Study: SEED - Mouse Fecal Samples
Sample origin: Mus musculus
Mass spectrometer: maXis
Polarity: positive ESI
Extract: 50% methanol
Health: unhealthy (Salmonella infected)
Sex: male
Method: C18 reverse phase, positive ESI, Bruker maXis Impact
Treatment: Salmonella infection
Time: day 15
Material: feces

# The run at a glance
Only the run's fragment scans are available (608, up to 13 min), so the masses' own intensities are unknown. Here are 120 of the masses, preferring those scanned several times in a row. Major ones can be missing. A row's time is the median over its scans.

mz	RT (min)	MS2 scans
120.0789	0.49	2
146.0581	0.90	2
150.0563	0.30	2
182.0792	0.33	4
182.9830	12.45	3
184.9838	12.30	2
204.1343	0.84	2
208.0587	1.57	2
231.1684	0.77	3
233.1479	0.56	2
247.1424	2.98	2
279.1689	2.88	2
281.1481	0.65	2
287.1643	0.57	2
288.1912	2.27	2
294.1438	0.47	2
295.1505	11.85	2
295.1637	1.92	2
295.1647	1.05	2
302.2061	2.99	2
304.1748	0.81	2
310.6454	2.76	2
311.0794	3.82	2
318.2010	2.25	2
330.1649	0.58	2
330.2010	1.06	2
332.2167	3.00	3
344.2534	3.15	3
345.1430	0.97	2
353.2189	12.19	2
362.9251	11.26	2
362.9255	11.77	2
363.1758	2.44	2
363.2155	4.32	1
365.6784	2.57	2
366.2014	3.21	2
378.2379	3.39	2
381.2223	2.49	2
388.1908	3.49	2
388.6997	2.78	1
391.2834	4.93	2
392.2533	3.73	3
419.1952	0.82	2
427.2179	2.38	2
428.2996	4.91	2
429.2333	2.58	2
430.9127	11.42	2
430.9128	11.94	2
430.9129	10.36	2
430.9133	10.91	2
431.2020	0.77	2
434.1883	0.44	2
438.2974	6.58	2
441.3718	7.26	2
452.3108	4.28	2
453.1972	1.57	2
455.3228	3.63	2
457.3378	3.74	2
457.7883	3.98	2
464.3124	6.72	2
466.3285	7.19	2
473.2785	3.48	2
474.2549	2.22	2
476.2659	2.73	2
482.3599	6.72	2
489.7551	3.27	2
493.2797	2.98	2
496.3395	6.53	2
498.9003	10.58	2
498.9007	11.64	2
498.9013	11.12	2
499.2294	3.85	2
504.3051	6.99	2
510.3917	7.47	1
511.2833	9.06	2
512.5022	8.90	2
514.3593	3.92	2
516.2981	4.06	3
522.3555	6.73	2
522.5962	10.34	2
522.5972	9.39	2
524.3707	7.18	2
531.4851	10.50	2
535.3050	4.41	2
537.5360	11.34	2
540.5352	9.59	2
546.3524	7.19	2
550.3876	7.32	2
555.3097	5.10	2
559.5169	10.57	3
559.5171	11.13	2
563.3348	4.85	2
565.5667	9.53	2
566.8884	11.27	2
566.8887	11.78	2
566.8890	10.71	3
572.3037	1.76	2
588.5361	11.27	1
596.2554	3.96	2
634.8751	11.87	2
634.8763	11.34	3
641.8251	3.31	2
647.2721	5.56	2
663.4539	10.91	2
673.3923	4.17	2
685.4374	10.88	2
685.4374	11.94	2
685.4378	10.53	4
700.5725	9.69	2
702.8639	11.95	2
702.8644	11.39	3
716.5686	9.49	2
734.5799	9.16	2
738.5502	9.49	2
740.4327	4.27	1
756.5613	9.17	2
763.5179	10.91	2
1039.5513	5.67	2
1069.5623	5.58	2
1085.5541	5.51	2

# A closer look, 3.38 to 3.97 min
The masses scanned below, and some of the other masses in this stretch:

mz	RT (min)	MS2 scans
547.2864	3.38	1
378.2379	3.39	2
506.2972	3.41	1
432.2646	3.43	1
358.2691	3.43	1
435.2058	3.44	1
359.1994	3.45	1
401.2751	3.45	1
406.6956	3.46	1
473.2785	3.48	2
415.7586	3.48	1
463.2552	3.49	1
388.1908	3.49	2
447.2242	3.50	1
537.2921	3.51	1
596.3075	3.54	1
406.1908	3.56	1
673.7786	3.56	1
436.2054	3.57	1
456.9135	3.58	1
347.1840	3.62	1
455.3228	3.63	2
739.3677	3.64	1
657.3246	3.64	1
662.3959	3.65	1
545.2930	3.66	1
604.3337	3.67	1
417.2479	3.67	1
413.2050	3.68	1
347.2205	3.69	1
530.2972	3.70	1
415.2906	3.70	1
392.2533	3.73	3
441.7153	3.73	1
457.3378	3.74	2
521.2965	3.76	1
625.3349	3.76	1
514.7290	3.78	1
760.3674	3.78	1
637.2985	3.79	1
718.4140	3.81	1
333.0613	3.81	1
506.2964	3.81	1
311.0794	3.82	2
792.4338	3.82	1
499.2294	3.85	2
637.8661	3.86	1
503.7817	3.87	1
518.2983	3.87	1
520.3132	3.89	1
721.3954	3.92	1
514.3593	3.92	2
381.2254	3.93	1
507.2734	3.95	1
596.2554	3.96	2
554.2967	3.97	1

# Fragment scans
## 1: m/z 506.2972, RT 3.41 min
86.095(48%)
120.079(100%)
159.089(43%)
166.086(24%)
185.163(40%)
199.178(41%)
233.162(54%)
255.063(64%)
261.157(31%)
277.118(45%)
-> C25H40N5O6+; most likely C25H39N5O6 as [M+H]+. No structure assigned. Estimated probability 0.82. Class: Polypeptides. A better scan would help confirm this.
Structure candidates for C25H39N5O6 [M+H]+, most likely first: CCC(C)C(N)C(=O)NC(C(=O)NC(CCC(N)=O)C(=O)NC(Cc1ccccc1)C(=O)O)C(C)C (in silico): 0.16; something else: 0.84
Peaks: 86.095: C5H12N+; 159.089: C10H11N2+; 185.163: C10H21N2O+; 199.178: C11H23N2O+; 233.162: C14H21N2O+; 261.157: C15H21N2O2+

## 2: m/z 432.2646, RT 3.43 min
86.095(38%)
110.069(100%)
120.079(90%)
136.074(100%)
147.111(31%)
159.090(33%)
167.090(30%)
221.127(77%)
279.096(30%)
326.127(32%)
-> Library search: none. No confident formula. Low-mass fragments fit 86.095 C5H12N+. Often a marker: 86.095 (leucine or isoleucine immonium); isomers are possible.

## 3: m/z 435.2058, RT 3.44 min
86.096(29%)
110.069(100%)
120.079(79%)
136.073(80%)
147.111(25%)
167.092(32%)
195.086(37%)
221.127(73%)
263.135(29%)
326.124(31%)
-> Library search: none. No confident formula. Low-mass fragments fit 86.096 C5H12N+. Often a marker: 86.096 (leucine or isoleucine immonium); isomers are possible.

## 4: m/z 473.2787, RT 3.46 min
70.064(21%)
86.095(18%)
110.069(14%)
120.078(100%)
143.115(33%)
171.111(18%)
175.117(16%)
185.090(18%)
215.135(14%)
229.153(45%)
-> C22H41N4O5S+; most likely C22H40N4O5S as [M+H]+. No structure assigned. A better scan would help confirm this. Estimated probability 0.81.
Peaks: 70.064: C4H8N+; 86.095: C5H12N+; 110.069: C5H8N3+; 143.115: C7H15N2O+; 171.111: C8H15N2O2+; 175.117: C6H15N4O2+; 185.090: C8H13N2O3+; 215.135: C10H19N2O3+; 229.153: C11H21N2O3+

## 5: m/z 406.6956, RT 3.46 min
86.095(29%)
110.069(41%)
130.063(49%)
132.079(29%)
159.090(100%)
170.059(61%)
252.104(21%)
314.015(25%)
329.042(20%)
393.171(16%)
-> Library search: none. No confident formula. Low-mass fragments fit 86.095 C5H12N+. Often a marker: 86.095 (leucine or isoleucine immonium); isomers are possible.

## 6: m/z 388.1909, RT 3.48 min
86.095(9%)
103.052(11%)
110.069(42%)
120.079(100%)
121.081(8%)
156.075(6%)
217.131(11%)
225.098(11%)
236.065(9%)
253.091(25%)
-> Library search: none. No confident formula. Low-mass fragments fit 86.095 C5H12N+.

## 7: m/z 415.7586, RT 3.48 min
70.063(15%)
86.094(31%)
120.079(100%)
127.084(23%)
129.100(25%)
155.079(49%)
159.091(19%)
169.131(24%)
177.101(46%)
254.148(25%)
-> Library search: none. No confident formula. Low-mass fragments fit 86.094 C5H12N+, 70.063 C4H8N+. Often a marker: 86.094 (leucine or isoleucine immonium), 70.063 (proline immonium); isomers are possible.

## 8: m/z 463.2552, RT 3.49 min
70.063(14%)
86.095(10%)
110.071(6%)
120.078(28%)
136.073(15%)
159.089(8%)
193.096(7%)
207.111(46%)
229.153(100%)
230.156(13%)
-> C23H35N4O6+; most likely C23H34N4O6 as [M+H]+. No structure assigned. Estimated probability 0.94.
Peaks: 70.063: C4H8N+; 86.095: C5H12N+; 110.071: C5H8N3+; 159.089: C10H11N2+; 193.096: C10H13N2O2+; 207.111: C11H15N2O2+; 229.153: C11H21N2O3+

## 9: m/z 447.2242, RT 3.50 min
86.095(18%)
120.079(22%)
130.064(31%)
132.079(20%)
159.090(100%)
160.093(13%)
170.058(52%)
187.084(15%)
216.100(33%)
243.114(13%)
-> C22H31N4O6+; most likely C22H30N4O6 as [M+H]+. No structure assigned. Estimated probability 0.96.
Structure candidates for C22H30N4O6 [M+H]+, most likely first: CC(C)CC(NC(=O)C(CCC(=O)O)NC(=O)C(N)Cc1c[nH]c2ccccc12)C(=O)O: 0.13; CCC(C)C(NC(=O)C(CCC(=O)O)NC(=O)C(N)Cc1c[nH]c2ccccc12)C(=O)O: 0.07; something else: 0.80
Peaks: 86.095: C5H12N+; 130.064: C9H8N+; 132.079: C9H10N+; 159.090: C10H11N2+; 170.058: C11H8NO+; 187.084: C11H11N2O+; 216.100: C13H14NO2+; 243.114: C19H15+

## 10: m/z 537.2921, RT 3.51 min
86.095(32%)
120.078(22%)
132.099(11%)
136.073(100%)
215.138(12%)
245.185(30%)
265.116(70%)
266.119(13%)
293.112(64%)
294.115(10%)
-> C26H41N4O8+; most likely C26H40N4O8 as [M+H]+. No structure assigned. Estimated probability 0.98. Class: Polypeptides.
Peaks: 86.095: C5H12N+; 136.073: C8H10NO+; 215.138: C10H19N2O3+; 245.185: C12H25N2O3+; 265.116: C13H17N2O4+

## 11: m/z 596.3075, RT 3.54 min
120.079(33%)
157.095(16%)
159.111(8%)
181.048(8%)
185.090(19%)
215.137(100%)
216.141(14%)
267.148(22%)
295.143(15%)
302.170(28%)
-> C31H42N5O7+; most likely C31H41N5O7 as [M+H]+. No structure assigned. Estimated probability 0.96. Class: Polypeptides.
Structure candidates for C31H41N5O7 [M+H]+, most likely first: CC(C)C(NC(=O)C1CCCN1C(=O)C(CO)NC(=O)C(Cc1ccccc1)NC(=O)C(N)Cc1ccccc1)C(=O)O (in silico): 0.21; something else: 0.79
Peaks: 157.095: C7H13N2O2+; 159.111: C7H15N2O2+; 185.090: C8H13N2O3+; 215.137: C10H19N2O3+; 267.148: C17H19N2O+

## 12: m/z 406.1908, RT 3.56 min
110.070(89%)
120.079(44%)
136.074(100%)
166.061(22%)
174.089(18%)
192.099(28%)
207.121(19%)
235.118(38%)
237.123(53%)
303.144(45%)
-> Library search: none. No confident formula.

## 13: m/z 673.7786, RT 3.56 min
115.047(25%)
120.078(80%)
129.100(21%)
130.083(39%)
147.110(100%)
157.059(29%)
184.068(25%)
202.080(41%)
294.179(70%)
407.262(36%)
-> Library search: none. No confident formula. Low-mass fragments fit 147.110 C6H15N2O2+.

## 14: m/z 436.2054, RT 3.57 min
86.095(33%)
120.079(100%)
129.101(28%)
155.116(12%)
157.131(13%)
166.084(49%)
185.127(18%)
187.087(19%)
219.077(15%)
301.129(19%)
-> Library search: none. No confident formula. Low-mass fragments fit 86.095 C5H12N+. Often a marker: 86.095 (leucine or isoleucine immonium); isomers are possible.

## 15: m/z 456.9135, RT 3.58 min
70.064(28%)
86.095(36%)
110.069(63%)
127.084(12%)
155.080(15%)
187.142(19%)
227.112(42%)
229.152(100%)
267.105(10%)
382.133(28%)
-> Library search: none. No confident formula. Low-mass fragments fit 86.095 C5H12N+, 70.064 C4H8N+. Often a marker: 86.095 (leucine or isoleucine immonium), 70.064 (proline immonium); isomers are possible.

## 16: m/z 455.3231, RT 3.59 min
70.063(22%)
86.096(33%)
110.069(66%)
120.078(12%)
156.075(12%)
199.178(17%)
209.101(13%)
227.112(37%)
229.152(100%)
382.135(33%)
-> C23H43N4O5+; most likely C23H42N4O5 as [M+H]+. No structure assigned. Estimated probability 0.97. Class: Polypeptides.
Peaks: 70.063: C4H8N+; 86.096: C5H12N+; 110.069: C5H8N3+; 156.075: C6H10N3O2+; 199.178: C11H23N2O+; 209.101: C9H13N4O2+; 227.112: C9H15N4O3+; 229.152: C11H21N2O3+

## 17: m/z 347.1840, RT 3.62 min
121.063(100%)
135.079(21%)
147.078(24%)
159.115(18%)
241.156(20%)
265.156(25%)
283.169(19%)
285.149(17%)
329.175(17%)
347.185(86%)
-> C20H27O5+; most likely C20H26O5 as [M+H]+. No structure assigned. Estimated probability 0.94. Class: Steroids and steroid derivatives.
Structure candidates for C20H26O5 [M+H]+, most likely first: CC12CCC(=O)C=C1CCC1C2C(=O)CC2(C)C1CCC2(O)C(=O)O: 0.36; CC12CC(C(=O)O)C(=O)C=C1CCC1C2C(=O)CC2(C)C(O)CCC12: 0.08; CC12CCC(=O)C=C1CCC1C3CCC(O)(C(=O)CO)C3CC(=O)C12: 0.05; something else: 0.51
Peaks: 121.063: C8H9O+; 135.079: C9H11O+; 147.078: C10H11O+; 159.115: C12H15+; 241.156: C17H21O+; 265.156: C19H21O+; 283.169: C19H23O2+ (CH2O2 + H2O lost); 329.175: C20H25O4+ (H2O lost); 347.185: precursor

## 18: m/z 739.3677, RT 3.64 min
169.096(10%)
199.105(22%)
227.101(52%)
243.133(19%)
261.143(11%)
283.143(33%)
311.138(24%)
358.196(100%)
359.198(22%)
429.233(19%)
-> C37H51N6O10+; most likely C37H50N6O10 as [M+H]+. No structure assigned. Estimated probability 0.92. Class: Polypeptides.
Peaks: 169.096: C8H13N2O2+; 199.105: C9H15N2O3+

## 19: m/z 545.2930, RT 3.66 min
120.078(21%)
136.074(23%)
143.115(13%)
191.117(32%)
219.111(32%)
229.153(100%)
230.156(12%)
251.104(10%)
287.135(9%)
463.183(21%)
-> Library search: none. No confident formula.

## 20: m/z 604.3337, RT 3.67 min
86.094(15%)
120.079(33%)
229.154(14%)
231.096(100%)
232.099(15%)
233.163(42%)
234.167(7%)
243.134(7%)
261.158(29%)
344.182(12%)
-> Ion formula probably C30H46N5O8+. Estimated probability 0.54.
Peaks: 86.094: C5H12N+; 231.096: C9H15N2O5+; 233.163: C14H21N2O+; 261.158: C15H21N2O2+

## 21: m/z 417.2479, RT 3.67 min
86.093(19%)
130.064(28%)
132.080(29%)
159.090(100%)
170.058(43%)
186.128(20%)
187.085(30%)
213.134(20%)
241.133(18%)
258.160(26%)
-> Tentatively CC(C)CC(NC(=O)C(NC(=O)C(N)Cc1c[nH]c2ccccc12)C(C)C)C(=O)O or a related isomer (C22H32N4O4, [M+H]+). Estimated probability 0.52.
Structure candidates for C22H32N4O4 [M+H]+, most likely first: CC(C)CC(NC(=O)C(NC(=O)C(N)Cc1c[nH]c2ccccc12)C(C)C)C(=O)O: 0.24; CCC(C)C(NC(=O)C(NC(=O)C(N)Cc1c[nH]c2ccccc12)C(C)C)C(=O)O: 0.07; something else: 0.69
Peaks: 130.064: C9H8N+; 132.080: C9H10N+; 159.090: C10H11N2+; 170.058: C11H8NO+; 187.085: C11H11N2O+; 241.133: C15H17N2O+; 258.160: C15H20N3O+

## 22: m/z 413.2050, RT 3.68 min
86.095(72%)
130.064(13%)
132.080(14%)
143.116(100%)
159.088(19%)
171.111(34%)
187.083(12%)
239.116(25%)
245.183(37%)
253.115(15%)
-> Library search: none. Candidate ion formulas, none certain: C23H29N2O5+ 0.21. Low-mass fragments fit 132.080 C9H10N+, 86.095 C5H12N+. Often a marker: 86.095 (leucine or isoleucine immonium); isomers are possible.

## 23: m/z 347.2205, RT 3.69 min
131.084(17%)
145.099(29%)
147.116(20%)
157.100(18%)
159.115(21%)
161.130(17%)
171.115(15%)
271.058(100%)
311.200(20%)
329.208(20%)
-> The ion is C21H31O4+. Estimated probability 1.00. Class: Steroids and steroid derivatives.
Structure candidates for C21H30O4 [M+H]+, most likely first: CC12CCC(O)CC1=CCC1C2CCC2(C)C1CC1OC12C(=O)CO: 0.21; CC1OC(=O)C23CCC4C(CC=C5CC(O)CCC54C)C2(O)CCC13: 0.06; something else: 0.73
Peaks: 131.084: C10H11+; 145.099: C11H13+; 147.116: C11H15+; 157.100: C12H13+; 159.115: C12H15+; 161.130: C12H17+; 171.115: C13H15+; 311.200: C21H27O2+ (2 H2O lost); 329.208: C21H29O3+ (H2O lost)

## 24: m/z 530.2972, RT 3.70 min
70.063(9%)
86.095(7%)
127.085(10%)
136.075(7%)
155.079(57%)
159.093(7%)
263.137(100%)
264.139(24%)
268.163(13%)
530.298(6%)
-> C27H40N5O6+; most likely C27H39N5O6 as [M+H]+. No structure assigned. Estimated probability 0.92. Class: Polypeptides. A better scan would help confirm this.
Structure candidates for C27H39N5O6 [M+H]+, most likely first: CCC(C)C(NC(=O)C1CCCN1C(=O)C(Cc1ccccc1)NC(=O)C1CCCN1C(=O)CN)C(=O)O: 0.44; CC(C)CC(NC(=O)C1CCCN1C(=O)C(Cc1ccccc1)NC(=O)C1CCCN1C(=O)CN)C(=O)O: 0.19; something else: 0.37
Peaks: 70.063: C4H8N+; 86.095: C5H12N+; 127.085: C6H11N2O+; 136.075: C8H10NO+; 155.079: C7H11N2O2+; 263.137: C14H19N2O3+; 268.163: C13H22N3O3+; 530.298: precursor

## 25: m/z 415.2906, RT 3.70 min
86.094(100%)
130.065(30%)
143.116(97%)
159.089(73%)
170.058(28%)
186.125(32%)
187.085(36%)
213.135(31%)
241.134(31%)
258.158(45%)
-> C20H39N4O5+; most likely C20H38N4O5 as [M+H]+. No structure assigned. Estimated probability 0.72.
Peaks: 86.094: C5H12N+; 130.065: C9H8N+; 143.116: C7H15N2O+; 159.089: C10H11N2+; 170.058: C11H8NO+; 186.125: C13H16N+; 187.085: C11H11N2O+; 213.135: C14H17N2+

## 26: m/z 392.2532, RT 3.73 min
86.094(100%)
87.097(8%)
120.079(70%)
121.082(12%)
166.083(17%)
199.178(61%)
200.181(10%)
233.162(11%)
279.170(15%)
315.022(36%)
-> C21H34N3O4+; most likely C21H33N3O4 as [M+H]+. No structure assigned. Estimated probability 0.96. Class: Polypeptides.
Structure candidates for C21H33N3O4 [M+H]+, most likely first: Leu-Leu-Phe, CC(C)CC(N)C(=O)NC(CC(C)C)C(=O)NC(Cc1ccccc1)C(=O)O: 0.14; Ile-Leu-Phe, CCC(C)C(N)C(=O)NC(CC(C)C)C(=O)NC(Cc1ccccc1)C(=O)O: 0.05; Ile-Ile-Phe, CCC(C)C(N)C(=O)NC(C(=O)NC(Cc1ccccc1)C(=O)O)C(C)CC: 0.04; Leu-Ile-Phe, CCC(C)C(NC(=O)C(N)CC(C)C)C(=O)NC(Cc1ccccc1)C(=O)O: 0.03; something else: 0.74
Peaks: 86.094: C5H12N+; 166.083: C9H12NO2+; 199.178: C11H23N2O+; 233.162: C14H21N2O+

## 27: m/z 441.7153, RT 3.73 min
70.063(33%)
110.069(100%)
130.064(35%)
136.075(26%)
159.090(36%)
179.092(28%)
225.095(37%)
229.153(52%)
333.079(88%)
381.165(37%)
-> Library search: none. No confident formula. Low-mass fragments fit 70.063 C4H8N+. Often a marker: 70.063 (proline immonium); isomers are possible.

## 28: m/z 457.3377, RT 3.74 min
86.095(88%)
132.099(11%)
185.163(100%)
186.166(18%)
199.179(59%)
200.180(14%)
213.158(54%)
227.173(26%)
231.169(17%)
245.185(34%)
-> C23H45N4O5+; most likely C23H44N4O5 as [M+H]+. No structure assigned. Estimated probability 0.98.
Peaks: 86.095: C5H12N+; 185.163: C10H21N2O+; 199.179: C11H23N2O+; 213.158: C11H21N2O2+; 227.173: C12H23N2O2+; 231.169: C11H23N2O3+; 245.185: C12H25N2O3+

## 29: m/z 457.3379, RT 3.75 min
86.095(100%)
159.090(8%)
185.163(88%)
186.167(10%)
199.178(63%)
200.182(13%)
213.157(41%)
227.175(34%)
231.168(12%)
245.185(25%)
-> C23H45N4O5+; most likely C23H44N4O5 as [M+H]+. No structure assigned. Estimated probability 0.98.
Peaks: 86.095: C5H12N+; 159.090: C10H11N2+; 185.163: C10H21N2O+; 199.178: C11H23N2O+; 213.157: C11H21N2O2+; 231.168: C11H23N2O3+; 245.185: C12H25N2O3+

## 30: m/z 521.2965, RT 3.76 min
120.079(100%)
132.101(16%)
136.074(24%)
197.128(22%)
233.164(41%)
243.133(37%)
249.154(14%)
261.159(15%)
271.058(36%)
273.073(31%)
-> C26H41N4O7+; most likely C26H40N4O7 as [M+H]+. No structure assigned. A better scan would help confirm this. Estimated probability 0.88.
Structure candidates for C26H40N4O7 [M+H]+, most likely first: CCC(C)C(N)C(=O)NC(C(=O)NC(CCC(=O)O)C(=O)NC(Cc1ccccc1)C(=O)O)C(C)CC (in silico): 0.09; CCC(C)C(N)C(=O)NC(CC(C)C)C(=O)NC(CCC(=O)O)C(=O)NC(Cc1ccccc1)C(=O)O (in silico): 0.03; CCC(C)C(NC(=O)C(N)CC(C)C)C(=O)NC(CCC(=O)O)C(=O)NC(Cc1ccccc1)C(=O)O (in silico): 0.03; something else: 0.85
Peaks: 132.101: C6H14NO2+; 136.074: C8H10NO+; 197.128: C10H17N2O2+; 233.164: C14H21N2O+; 243.133: C11H19N2O4+; 249.154: C9H21N4O4+

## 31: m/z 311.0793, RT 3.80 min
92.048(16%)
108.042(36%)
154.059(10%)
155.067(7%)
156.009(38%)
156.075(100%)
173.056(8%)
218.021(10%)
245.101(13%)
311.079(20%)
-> [M+H]+ of C12H14N4O4S, probably Sulfadimethoxine, COc1cc(NS(=O)(=O)c2ccc(N)cc2)nc(OC)n1. Estimated probability 0.79. Class: Benzene and substituted derivatives.
Structure candidates for C12H14N4O4S [M+H]+, most likely first: Sulfadimethoxine, COc1cc(NS(=O)(=O)c2ccc(N)cc2)nc(OC)n1: 0.79; sulphamoprine, COc1cc(OC)nc(NS(=O)(=O)c2ccc(N)cc2)n1: 0.09; Sulfadoxine, COc1ncnc(NS(=O)(=O)c2ccc(N)cc2)c1OC: 0.05; something else: 0.07
Peaks: 92.048: C6H6N+ (*c1ccc(N)cc1); 154.059: C6H8N3O2+ (*Nc1cc(OC)nc(OC)n1); 156.009: C6H6NO2S+ (*S(=O)(=O)c1ccc(N)cc1); 156.075: C6H10N3O2+ (*Nc1cc(OC)nc(OC)n1); 218.021: C6H8N3O4S+ (*S(=O)(=O)Nc1cc(OC)nc(OC)n1); 245.101: C12H13N4O2+ (H2O2S lost); 311.079: precursor

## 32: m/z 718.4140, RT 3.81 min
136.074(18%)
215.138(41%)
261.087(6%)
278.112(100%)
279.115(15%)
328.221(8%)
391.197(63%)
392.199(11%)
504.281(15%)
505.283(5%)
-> C35H56N7O9+; most likely C35H55N7O9 as [M+H]+. No structure assigned. Estimated probability 0.97.
Peaks: 136.074: C8H10NO+; 215.138: C10H19N2O3+; 504.281: C25H38N5O6+

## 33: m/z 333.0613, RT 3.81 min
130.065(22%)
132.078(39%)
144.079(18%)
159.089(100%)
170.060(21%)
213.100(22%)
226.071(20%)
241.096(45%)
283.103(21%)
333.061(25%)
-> Appears at about the same time as scan 31, and the two masses fit one molecule, C12H14N4O4S, as [M+H]+ there and [M+Na]+ here. [M+Na]+ of C12H14N4O4S, probably Sulfadimethoxine, COc1cc(NS(=O)(=O)c2ccc(N)cc2)nc(OC)n1. Estimated probability 0.74. Class: Benzene and substituted derivatives. Another ion of the same compound would help confirm this.
Peaks: 130.065: C9H8N+; 132.078: C7H11NNa+; 144.079: C10H10N+; 333.061: precursor

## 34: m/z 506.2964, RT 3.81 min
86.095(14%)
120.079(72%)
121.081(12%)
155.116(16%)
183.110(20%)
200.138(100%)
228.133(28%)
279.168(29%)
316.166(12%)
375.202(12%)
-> Ion formula probably C25H40N5O6+. Estimated probability 0.63.
Peaks: 86.095: C5H12N+; 155.116: C8H15N2O+; 183.110: C9H15N2O2+; 200.138: C9H18N3O2+; 228.133: C10H18N3O3+; 279.168: C15H23N2O3+

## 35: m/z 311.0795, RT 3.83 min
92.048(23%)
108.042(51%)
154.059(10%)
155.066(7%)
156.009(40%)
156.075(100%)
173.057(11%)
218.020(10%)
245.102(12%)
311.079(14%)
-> Sulfadimethoxine, C12H14N4O4S, [M+H]+, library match (level 2). SMILES COc1cc(NS(=O)(=O)c2ccc(N)cc2)nc(OC)n1 Could also be Sulfadoxine (COc1ncnc(NS(=O)(=O)c2ccc(N)cc2)c1OC). Compound class: Benzenoids / Benzene and substituted derivatives.
Peaks: 92.048: C6H6N+; 154.059: C6H8N3O2+; 156.009: C6H6NO2S+; 156.075: C6H10N3O2+; 218.020: C6H8N3O4S+ (C6H7N lost); 245.102: C12H13N4O2+ (H2O2S lost); 311.079: precursor

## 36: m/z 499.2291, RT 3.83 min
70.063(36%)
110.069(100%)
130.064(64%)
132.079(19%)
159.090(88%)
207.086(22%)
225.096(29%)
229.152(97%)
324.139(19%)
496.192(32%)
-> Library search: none. No confident formula. Low-mass fragments fit 70.063 C4H8N+. Often a marker: 70.063 (proline immonium); isomers are possible.

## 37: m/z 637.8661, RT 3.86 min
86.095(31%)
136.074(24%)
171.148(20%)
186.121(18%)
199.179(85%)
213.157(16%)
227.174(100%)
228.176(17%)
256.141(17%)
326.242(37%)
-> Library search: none. No confident formula. Low-mass fragments fit 86.095 C5H12N+. Often a marker: 86.095 (leucine or isoleucine immonium); isomers are possible.

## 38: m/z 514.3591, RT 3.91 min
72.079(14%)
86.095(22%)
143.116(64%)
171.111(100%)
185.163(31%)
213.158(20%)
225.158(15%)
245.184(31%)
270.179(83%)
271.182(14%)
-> C25H48N5O6+; most likely C25H47N5O6 as [M+H]+. No structure assigned. Estimated probability 0.99.
Peaks: 72.079: C4H10N+; 86.095: C5H12N+; 143.116: C7H15N2O+; 171.111: C8H15N2O2+; 185.163: C10H21N2O+; 213.158: C11H21N2O2+; 225.158: C12H21N2O2+; 245.184: C12H25N2O3+; 270.179: C13H24N3O3+

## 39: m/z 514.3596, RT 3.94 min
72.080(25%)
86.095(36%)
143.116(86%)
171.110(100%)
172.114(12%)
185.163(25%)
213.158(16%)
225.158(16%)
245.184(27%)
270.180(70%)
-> C25H48N5O6+; most likely C25H47N5O6 as [M+H]+. No structure assigned. Estimated probability 0.99.
Peaks: 72.080: C4H10N+; 86.095: C5H12N+; 143.116: C7H15N2O+; 171.110: C8H15N2O2+; 185.163: C10H21N2O+; 213.158: C11H21N2O2+; 225.158: C12H21N2O2+; 245.184: C12H25N2O3+

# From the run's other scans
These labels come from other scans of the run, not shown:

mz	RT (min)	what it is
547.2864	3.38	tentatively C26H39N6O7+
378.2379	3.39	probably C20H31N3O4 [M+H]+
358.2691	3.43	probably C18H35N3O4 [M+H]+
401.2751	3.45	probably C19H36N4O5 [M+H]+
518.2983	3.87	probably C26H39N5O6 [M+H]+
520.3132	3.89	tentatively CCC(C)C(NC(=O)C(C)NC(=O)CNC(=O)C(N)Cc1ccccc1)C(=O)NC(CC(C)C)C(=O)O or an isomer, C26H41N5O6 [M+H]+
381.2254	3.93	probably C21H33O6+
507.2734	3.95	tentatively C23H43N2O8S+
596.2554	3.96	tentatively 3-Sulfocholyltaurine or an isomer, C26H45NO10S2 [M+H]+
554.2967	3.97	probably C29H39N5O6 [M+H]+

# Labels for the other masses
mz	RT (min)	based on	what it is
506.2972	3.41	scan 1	probably C25H39N5O6 [M+H]+
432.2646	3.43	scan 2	unknown
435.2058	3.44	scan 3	unknown
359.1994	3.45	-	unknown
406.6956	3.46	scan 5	unknown
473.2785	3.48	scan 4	probably C22H40N4O5S [M+H]+
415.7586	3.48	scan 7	unknown
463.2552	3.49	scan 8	probably C23H34N4O6 [M+H]+
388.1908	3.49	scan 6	unknown
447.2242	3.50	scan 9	probably C22H30N4O6 [M+H]+
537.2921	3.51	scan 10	probably C26H40N4O8 [M+H]+
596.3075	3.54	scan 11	probably C31H41N5O7 [M+H]+
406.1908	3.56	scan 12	unknown
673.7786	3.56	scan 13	unknown
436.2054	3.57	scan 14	unknown
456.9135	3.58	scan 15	unknown
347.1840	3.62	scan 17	probably C20H26O5 [M+H]+
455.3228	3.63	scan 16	probably C23H42N4O5 [M+H]+
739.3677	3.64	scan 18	probably C37H50N6O10 [M+H]+
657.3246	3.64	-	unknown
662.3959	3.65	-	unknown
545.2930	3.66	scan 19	unknown
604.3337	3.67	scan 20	tentatively C30H46N5O8+
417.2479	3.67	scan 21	tentatively CC(C)CC(NC(=O)C(NC(=O)C(N)Cc1c[nH]c2ccccc12)C(C)C)C(=O)O or an isomer, C22H32N4O4 [M+H]+
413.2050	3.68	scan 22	unknown
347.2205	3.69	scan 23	C21H31O4+
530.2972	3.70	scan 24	probably C27H39N5O6 [M+H]+
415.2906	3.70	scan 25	probably C20H38N4O5 [M+H]+
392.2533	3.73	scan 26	probably C21H33N3O4 [M+H]+
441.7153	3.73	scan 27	unknown
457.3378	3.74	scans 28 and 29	probably C23H44N4O5 [M+H]+
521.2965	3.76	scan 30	probably C26H40N4O7 [M+H]+
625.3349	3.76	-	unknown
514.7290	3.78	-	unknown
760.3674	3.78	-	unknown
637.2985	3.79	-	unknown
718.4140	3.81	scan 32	probably C35H55N7O9 [M+H]+
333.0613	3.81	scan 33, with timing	probably [M+Na]+ of the molecule that gives 311.0794 (likely Sulfadimethoxine), often an added standard
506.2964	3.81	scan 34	tentatively C25H40N5O6+
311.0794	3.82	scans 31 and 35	likely Sulfadimethoxine, C12H14N4O4S [M+H]+, often an added standard
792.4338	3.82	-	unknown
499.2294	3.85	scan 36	unknown
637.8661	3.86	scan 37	unknown
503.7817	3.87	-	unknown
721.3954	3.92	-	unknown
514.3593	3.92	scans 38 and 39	probably C25H47N5O6 [M+H]+

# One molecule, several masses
- At 3.82 min, 2 masses probably come from one molecule, likely Sulfadimethoxine (C12H14N4O4S), often an added standard: 311.0794 [M+H]+ and 333.0613 [M+Na]+.